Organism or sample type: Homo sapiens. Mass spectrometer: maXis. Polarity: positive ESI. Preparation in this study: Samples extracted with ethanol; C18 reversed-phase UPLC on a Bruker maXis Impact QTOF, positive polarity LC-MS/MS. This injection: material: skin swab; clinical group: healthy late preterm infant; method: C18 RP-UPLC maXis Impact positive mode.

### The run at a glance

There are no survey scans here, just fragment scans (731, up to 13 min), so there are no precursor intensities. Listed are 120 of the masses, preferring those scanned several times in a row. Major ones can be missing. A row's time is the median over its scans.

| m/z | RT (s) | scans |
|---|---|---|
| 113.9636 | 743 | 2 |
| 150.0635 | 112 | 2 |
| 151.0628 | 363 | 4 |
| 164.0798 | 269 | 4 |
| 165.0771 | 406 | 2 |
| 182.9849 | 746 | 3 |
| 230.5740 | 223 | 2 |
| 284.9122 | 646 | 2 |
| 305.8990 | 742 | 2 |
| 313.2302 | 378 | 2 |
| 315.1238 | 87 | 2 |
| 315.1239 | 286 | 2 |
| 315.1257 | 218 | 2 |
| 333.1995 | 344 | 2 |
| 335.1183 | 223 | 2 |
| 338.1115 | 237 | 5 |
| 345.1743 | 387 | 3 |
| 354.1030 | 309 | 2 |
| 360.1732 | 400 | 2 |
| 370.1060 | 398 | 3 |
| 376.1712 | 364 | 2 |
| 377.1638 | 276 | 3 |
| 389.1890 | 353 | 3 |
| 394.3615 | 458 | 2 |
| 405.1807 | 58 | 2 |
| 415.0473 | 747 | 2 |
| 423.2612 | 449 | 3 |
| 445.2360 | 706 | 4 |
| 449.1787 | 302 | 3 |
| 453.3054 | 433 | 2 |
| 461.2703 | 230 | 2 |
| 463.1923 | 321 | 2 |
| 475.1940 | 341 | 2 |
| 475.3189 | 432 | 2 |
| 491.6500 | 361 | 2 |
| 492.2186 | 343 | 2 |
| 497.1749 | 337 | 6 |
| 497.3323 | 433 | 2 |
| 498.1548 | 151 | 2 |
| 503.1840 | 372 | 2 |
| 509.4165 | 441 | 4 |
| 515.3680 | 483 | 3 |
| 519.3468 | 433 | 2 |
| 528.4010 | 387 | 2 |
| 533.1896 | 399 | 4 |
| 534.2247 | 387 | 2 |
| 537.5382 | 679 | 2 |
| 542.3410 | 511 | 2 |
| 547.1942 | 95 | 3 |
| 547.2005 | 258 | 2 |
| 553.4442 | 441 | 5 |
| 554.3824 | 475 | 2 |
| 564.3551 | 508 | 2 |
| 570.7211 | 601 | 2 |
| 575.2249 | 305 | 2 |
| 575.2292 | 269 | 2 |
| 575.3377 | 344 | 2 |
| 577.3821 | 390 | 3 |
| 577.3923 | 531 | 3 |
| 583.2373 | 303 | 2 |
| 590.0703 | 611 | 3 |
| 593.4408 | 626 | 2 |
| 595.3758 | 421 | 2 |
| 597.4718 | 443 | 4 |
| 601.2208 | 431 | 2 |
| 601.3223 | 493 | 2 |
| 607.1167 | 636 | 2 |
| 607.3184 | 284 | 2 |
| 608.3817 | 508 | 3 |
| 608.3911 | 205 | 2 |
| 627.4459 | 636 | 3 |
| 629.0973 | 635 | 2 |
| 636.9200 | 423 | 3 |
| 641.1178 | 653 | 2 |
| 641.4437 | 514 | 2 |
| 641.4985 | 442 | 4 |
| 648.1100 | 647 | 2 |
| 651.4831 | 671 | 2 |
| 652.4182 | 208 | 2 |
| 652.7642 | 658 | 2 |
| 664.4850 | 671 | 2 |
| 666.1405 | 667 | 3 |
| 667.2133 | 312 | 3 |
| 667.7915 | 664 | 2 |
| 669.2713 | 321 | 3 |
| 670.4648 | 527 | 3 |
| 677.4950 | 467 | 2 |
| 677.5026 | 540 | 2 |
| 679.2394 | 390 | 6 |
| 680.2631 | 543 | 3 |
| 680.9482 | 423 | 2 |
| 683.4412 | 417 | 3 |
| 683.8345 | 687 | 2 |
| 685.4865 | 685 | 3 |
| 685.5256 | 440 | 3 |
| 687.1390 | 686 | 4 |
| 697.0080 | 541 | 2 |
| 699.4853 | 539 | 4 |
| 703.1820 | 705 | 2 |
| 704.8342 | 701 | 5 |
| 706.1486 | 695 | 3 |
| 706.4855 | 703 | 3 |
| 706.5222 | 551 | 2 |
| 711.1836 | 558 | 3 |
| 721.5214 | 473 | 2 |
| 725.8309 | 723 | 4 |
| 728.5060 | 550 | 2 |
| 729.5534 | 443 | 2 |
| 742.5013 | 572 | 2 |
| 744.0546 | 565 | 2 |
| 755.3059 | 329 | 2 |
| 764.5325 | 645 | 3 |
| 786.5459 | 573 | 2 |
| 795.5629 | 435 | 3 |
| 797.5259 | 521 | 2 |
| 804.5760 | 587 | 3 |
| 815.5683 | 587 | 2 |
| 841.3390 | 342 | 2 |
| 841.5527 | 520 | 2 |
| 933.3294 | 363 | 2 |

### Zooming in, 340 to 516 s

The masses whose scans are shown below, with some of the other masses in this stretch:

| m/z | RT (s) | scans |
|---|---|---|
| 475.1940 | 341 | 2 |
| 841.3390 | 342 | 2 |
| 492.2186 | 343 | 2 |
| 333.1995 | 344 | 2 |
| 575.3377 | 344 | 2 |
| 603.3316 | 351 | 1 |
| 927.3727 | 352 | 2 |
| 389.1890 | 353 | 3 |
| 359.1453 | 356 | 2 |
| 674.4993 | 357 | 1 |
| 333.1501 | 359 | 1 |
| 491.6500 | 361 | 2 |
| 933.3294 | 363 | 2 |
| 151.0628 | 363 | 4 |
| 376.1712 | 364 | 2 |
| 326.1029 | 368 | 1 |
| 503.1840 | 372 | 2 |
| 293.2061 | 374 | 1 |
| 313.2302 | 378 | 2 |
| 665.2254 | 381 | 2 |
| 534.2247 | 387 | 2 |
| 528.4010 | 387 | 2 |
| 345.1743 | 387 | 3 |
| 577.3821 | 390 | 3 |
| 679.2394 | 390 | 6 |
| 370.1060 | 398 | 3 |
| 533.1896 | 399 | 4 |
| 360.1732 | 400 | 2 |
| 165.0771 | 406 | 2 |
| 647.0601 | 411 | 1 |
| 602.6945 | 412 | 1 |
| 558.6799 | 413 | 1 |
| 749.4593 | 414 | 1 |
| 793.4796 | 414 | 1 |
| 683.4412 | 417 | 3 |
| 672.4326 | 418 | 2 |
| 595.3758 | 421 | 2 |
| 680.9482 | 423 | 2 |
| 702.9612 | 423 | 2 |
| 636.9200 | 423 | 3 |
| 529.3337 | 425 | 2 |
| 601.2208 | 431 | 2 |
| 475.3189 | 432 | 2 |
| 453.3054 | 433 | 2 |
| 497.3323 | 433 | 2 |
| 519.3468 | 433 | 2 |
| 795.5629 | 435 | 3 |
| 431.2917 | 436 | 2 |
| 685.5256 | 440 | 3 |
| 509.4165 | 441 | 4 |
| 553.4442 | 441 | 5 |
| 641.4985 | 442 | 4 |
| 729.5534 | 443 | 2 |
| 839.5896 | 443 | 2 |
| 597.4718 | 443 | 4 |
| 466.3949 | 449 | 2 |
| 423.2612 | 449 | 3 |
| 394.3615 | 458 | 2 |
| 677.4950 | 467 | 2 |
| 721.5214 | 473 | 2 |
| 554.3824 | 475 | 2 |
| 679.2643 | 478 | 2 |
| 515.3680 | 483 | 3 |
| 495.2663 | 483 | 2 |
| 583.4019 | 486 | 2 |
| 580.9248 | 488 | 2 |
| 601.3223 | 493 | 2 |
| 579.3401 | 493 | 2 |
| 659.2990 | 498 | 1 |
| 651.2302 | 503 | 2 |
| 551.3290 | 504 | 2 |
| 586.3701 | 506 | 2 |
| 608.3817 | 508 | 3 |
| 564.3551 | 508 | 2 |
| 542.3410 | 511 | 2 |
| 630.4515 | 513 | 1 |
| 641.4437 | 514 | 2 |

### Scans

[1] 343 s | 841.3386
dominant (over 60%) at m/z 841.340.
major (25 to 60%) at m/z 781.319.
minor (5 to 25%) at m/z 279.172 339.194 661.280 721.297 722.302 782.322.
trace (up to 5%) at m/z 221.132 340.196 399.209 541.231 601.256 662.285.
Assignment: Neutral losses: C2H4O2 to 781.319, C6H12O6 to 661.280.

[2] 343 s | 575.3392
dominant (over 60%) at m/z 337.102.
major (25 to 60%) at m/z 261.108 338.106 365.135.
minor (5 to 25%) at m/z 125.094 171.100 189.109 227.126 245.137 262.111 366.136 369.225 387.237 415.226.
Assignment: Best ion formula, uncertain: C29H51O11+. Some main peaks are unassigned, so the spectrum may be mixed.

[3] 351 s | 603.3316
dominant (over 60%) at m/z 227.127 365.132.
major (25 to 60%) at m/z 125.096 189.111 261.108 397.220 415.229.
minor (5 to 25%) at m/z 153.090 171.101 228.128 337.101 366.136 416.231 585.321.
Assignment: The ion is C30H51O12+. (p = 0.97).
Peak formulas, by exact mass:
  585.321 C30H49O11+ (loss of H2O)
  415.229 C21H35O8+
  397.220 C21H33O7+
  227.127 C12H19O4+
  189.111 C9H17O4+
  171.101 C9H15O3+
  153.090 C9H13O2+
  125.096 C8H13O+

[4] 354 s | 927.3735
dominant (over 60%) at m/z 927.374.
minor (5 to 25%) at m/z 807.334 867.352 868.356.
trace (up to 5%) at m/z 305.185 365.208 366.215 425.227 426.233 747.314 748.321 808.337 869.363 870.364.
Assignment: Neutral losses: C2H4O2 to 867.352, C6H12O6 to 747.314.

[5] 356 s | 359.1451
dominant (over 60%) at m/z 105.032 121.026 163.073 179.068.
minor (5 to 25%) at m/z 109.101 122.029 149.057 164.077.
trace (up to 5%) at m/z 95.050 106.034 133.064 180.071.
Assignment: Best ion formula, uncertain: C20H23O6+. A better scan would help confirm this. Some main peaks are unassigned, so the spectrum may be mixed.

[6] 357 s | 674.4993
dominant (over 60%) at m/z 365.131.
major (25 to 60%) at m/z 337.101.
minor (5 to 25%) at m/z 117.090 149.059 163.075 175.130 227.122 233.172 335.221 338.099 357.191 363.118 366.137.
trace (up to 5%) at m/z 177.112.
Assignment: Best ion formula, uncertain: C33H72NO12+.

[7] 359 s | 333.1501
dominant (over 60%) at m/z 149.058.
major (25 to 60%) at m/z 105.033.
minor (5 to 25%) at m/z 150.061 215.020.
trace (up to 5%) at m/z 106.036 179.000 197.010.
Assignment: Best ion formula, uncertain: C18H22NO5+. What was isolated is the M+1 isotope of that ion.

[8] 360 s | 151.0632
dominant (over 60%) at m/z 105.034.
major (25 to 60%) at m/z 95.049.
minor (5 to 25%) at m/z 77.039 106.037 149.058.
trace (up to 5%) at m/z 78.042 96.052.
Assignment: The ion is C6H7N4O+. A better scan would help confirm this. Some main peaks are unassigned, so the spectrum may be mixed.

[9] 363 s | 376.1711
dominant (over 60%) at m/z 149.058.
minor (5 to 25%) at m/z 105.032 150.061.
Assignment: The ion is C20H26NO6+. A better scan would help confirm this. Some main peaks are unassigned, so the spectrum may be mixed.

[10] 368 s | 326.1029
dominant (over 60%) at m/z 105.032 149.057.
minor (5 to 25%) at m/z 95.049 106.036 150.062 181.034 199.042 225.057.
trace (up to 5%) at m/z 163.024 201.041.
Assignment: Not annotated.

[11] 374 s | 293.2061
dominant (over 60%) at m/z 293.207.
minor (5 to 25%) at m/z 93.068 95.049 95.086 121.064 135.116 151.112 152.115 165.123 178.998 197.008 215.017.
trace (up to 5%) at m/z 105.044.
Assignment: Best ion formula, uncertain: C16H30NaO3+. A better scan would help confirm this. (p = 0.70).
Peak formulas, by exact mass:
  293.207 C16H30NaO3+ precursor
  165.123 C9H18NaO+
  151.112 C10H15O+
  95.086 C7H11+
  95.049 C6H7O+

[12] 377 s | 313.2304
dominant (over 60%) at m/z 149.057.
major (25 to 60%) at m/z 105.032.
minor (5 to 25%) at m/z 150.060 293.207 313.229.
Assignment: Best ion formula, uncertain: C18H31O4+. What was isolated is the M+2 isotope of that ion.

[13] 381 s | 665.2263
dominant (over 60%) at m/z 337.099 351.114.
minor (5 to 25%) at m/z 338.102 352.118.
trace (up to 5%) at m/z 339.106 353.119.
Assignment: Candidate ion formulas, none certain: C28H41O18+ 0.35; C35H37O13+ 0.11.

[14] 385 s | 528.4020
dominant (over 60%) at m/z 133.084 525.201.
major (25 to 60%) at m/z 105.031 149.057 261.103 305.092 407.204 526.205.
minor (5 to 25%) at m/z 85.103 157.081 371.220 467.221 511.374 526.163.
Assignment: Neutral losses: NH3 to 511.374. By mass alone: 85.103 C6H13+.

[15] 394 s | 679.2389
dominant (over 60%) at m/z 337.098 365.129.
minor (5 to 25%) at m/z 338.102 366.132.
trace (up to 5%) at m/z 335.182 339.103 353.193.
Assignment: Candidate ion formulas, none certain: C36H39O13+ 0.19.

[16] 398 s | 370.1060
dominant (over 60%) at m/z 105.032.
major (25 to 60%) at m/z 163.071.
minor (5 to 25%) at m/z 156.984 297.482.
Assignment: Best ion formula, uncertain: C18H21KNO5+. This ion alone may not settle the call. (p = 0.55).
Peak formulas, by exact mass:
  105.032 C7H5O+

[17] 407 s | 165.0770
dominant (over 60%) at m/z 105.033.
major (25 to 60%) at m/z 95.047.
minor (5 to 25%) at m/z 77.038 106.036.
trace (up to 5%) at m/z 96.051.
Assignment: Candidate ion formulas, none certain: C7H9N4O+ 0.84.

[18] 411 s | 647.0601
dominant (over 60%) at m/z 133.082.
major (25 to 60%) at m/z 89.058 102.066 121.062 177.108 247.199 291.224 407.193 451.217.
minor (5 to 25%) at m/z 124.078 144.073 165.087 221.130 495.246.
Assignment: By mass alone: 89.058 C4H9O2+.

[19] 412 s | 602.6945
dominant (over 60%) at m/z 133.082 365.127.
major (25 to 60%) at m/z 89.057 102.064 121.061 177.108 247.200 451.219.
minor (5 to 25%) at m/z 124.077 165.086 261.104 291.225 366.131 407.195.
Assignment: By mass alone: 102.064 C3H8N3O+.

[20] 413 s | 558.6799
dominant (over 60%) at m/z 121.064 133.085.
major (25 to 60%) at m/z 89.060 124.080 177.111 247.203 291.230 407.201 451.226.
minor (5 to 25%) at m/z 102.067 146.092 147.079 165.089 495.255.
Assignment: By mass alone: 89.060 C4H9O2+.

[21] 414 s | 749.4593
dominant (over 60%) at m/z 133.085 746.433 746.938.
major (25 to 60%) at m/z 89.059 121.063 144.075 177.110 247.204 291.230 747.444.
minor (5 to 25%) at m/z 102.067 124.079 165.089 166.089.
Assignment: By mass alone: 89.059 C4H9O2+.

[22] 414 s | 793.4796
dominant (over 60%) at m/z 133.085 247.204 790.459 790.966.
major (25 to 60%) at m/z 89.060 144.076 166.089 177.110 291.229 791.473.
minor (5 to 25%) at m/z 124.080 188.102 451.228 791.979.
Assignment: By mass alone: 89.060 C4H9O2+.

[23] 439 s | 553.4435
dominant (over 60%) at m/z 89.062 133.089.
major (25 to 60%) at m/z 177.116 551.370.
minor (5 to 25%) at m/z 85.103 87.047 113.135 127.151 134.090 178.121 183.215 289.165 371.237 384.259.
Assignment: Best ion formula, uncertain: C28H61N2O8+. This ion alone may not settle the call. (p = 0.86).
Peak formulas, by exact mass:
  384.259 C17H38NO8+
  371.237 C15H35N2O8+
  289.165 C14H25O6+

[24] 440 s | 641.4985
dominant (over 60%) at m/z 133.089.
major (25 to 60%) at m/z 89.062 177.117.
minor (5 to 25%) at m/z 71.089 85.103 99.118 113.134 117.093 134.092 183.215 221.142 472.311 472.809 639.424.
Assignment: By mass alone: 113.134 C8H17+, 99.118 C7H15+.

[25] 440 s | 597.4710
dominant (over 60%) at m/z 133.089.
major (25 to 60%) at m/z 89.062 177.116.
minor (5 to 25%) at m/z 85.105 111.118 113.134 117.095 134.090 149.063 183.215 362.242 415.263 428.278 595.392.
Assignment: By mass alone: 113.134 C8H17+, 111.118 C8H15+.

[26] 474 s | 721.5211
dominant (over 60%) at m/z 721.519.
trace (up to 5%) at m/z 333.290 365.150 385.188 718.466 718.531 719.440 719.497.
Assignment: Best ion formula, uncertain: C40H74NaO9+. This ion alone may not settle the call.

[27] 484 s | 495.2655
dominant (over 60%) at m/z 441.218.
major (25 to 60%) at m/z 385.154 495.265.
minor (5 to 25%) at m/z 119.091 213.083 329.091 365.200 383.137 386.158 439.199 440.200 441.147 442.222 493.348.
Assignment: Ion C30H40O4P+, likely [M+H]+ of C30H39O4P; structure open. A better scan would help confirm this. (p = 0.76).
Peak formulas, by exact mass:
  495.265 C30H40O4P+ precursor
  441.218 C26H34O4P+ (loss of C4H6)
  439.199 C26H32O4P+ (loss of C4H8)
  385.154 C22H26O4P+
  383.137 C22H24O4P+
  329.091 C18H18O4P+
Possible structures for C30H39O4P [M+H]+ (probability):
  tris(4-tert-butylphenyl) phosphate, CC(C)(C)c1ccc(OP(=O)(Oc2ccc(C(C)(C)C)cc2)Oc2ccc(C(C)(C)C)cc2)cc1, p=33%
  tris[4-(2-methylpropyl)phenyl] phosphate, CC(C)Cc1ccc(OP(=O)(Oc2ccc(CC(C)C)cc2)Oc2ccc(CC(C)C)cc2)cc1, p=10%
  none of these, p=57%

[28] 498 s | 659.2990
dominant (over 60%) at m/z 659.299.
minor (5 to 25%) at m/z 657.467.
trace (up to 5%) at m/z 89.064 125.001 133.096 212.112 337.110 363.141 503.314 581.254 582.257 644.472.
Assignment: Neutral losses: C6H6 to 581.254. By mass alone: 133.096 C5H13N2O2+.

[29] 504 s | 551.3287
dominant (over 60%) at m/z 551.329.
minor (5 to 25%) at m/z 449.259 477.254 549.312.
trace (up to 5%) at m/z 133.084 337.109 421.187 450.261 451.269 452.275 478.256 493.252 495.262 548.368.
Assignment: Ion C33H44FN2O4+, likely [M+H]+ of C33H43FN2O4; structure open. A better scan would help confirm this. (p = 0.71).
Peak formulas, by exact mass:
  551.329 C33H44FN2O4+ precursor
  495.262 C29H36FN2O4+ (loss of C4H8)
  493.252 C29H34FN2O4+ (loss of C4H10)
  477.254 C29H34FN2O3+ (loss of C4H10O)
Possible structures for C33H43FN2O4 [M+H]+ (probability):
  Cc1nc2c(cc(C3CCC(C)(C)CC3)n2C)c(-c2cc(F)c3c(c2C)CCCO3)c1C(OC(C)(C)C)C(=O)O, p=27%
  none of these, p=73%

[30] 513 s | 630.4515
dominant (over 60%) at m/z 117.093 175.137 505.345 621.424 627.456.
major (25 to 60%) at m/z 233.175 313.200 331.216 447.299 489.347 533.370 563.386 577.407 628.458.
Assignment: The ion is C32H65NNaO9+. This ion alone may not settle the call. (p = 0.93).
Peak formulas, by exact mass:
  489.347 C26H49O8+
  233.175 C12H25O4+
  117.093 C6H13O2+

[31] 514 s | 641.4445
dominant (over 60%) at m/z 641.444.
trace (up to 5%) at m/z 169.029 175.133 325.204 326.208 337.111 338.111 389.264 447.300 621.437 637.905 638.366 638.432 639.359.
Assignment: Neutral losses: HF to 621.437.

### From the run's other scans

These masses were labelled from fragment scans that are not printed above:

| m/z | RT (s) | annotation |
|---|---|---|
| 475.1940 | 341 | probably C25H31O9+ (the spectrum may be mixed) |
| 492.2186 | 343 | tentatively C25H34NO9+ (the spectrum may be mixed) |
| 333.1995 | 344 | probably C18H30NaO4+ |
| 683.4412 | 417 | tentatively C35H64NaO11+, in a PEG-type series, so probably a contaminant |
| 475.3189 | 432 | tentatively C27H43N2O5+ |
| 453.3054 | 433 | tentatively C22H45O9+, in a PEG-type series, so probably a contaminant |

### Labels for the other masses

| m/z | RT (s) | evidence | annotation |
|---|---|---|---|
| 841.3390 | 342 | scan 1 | unlabelled |
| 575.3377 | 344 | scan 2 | tentatively C29H51O11+ (the spectrum may be mixed) |
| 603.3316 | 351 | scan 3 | C30H51O12+ |
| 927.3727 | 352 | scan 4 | unlabelled |
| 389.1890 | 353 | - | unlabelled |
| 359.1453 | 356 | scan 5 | tentatively C20H23O6+ (the spectrum may be mixed) |
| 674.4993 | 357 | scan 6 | tentatively C33H72NO12+ |
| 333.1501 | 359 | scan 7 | perhaps an isotope peak of C18H22NO5+ |
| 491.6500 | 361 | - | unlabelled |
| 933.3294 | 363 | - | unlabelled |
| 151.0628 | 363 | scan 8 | probably C6H7N4O+ (the spectrum may be mixed) |
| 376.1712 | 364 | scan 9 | probably C20H26NO6+ (the spectrum may be mixed) |
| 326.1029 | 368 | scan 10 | unlabelled |
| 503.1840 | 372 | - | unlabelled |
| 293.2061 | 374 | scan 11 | tentatively C16H30NaO3+ |
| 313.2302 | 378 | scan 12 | perhaps an isotope peak of C18H31O4+ |
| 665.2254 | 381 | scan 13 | unlabelled |
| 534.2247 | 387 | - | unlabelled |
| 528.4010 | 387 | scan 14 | unlabelled |
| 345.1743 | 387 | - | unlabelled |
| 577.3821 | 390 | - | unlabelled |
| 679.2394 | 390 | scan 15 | unlabelled |
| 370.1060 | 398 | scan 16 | tentatively C18H21KNO5+ |
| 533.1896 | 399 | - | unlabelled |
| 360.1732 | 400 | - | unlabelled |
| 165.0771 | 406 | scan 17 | unlabelled |
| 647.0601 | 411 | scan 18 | unlabelled |
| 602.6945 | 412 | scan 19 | unlabelled |
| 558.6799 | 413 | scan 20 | unlabelled |
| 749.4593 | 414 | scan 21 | unlabelled |
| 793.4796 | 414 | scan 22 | unlabelled |
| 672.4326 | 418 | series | likely an ethoxylated polymer, one of a series 44.026 Da apart in neutral mass |
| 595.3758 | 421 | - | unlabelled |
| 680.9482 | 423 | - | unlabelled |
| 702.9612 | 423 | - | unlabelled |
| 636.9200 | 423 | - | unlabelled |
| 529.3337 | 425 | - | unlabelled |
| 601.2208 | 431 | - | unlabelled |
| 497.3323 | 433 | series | likely an ethoxylated polymer, one of a series 44.026 Da apart in neutral mass |
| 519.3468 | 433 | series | likely an ethoxylated polymer, one of a series 44.026 Da apart in neutral mass |
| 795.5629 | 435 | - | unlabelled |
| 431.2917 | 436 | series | likely an ethoxylated polymer, one of a series 44.026 Da apart in neutral mass |
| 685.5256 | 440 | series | likely an ethoxylated polymer, one of a series 44.026 Da apart in neutral mass |
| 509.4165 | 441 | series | likely an ethoxylated polymer, one of a series 44.026 Da apart in neutral mass |
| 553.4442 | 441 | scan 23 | tentatively C28H61N2O8+ |
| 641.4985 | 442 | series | likely an ethoxylated polymer, one of a series 44.026 Da apart in neutral mass |
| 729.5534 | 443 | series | likely an ethoxylated polymer, one of a series 44.026 Da apart in neutral mass |
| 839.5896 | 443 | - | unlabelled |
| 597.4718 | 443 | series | likely an ethoxylated polymer, one of a series 44.026 Da apart in neutral mass |
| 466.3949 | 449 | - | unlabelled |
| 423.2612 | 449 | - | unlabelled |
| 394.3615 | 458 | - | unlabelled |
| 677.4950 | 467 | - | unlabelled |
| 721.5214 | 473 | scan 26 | tentatively C40H74NaO9+ |
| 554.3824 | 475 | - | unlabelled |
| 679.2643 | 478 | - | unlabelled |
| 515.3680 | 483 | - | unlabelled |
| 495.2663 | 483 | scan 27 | probably C30H39O4P [M+H]+ |
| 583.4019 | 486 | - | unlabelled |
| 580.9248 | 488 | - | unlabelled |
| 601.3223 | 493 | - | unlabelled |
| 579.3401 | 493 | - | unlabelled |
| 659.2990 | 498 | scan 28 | unlabelled |
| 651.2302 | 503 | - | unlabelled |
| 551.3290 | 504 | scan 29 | probably C33H43FN2O4 [M+H]+ |
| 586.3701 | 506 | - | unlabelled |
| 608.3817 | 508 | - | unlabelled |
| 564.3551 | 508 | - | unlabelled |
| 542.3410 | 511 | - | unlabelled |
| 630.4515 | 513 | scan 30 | probably C32H65NNaO9+ |
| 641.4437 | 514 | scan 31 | unlabelled |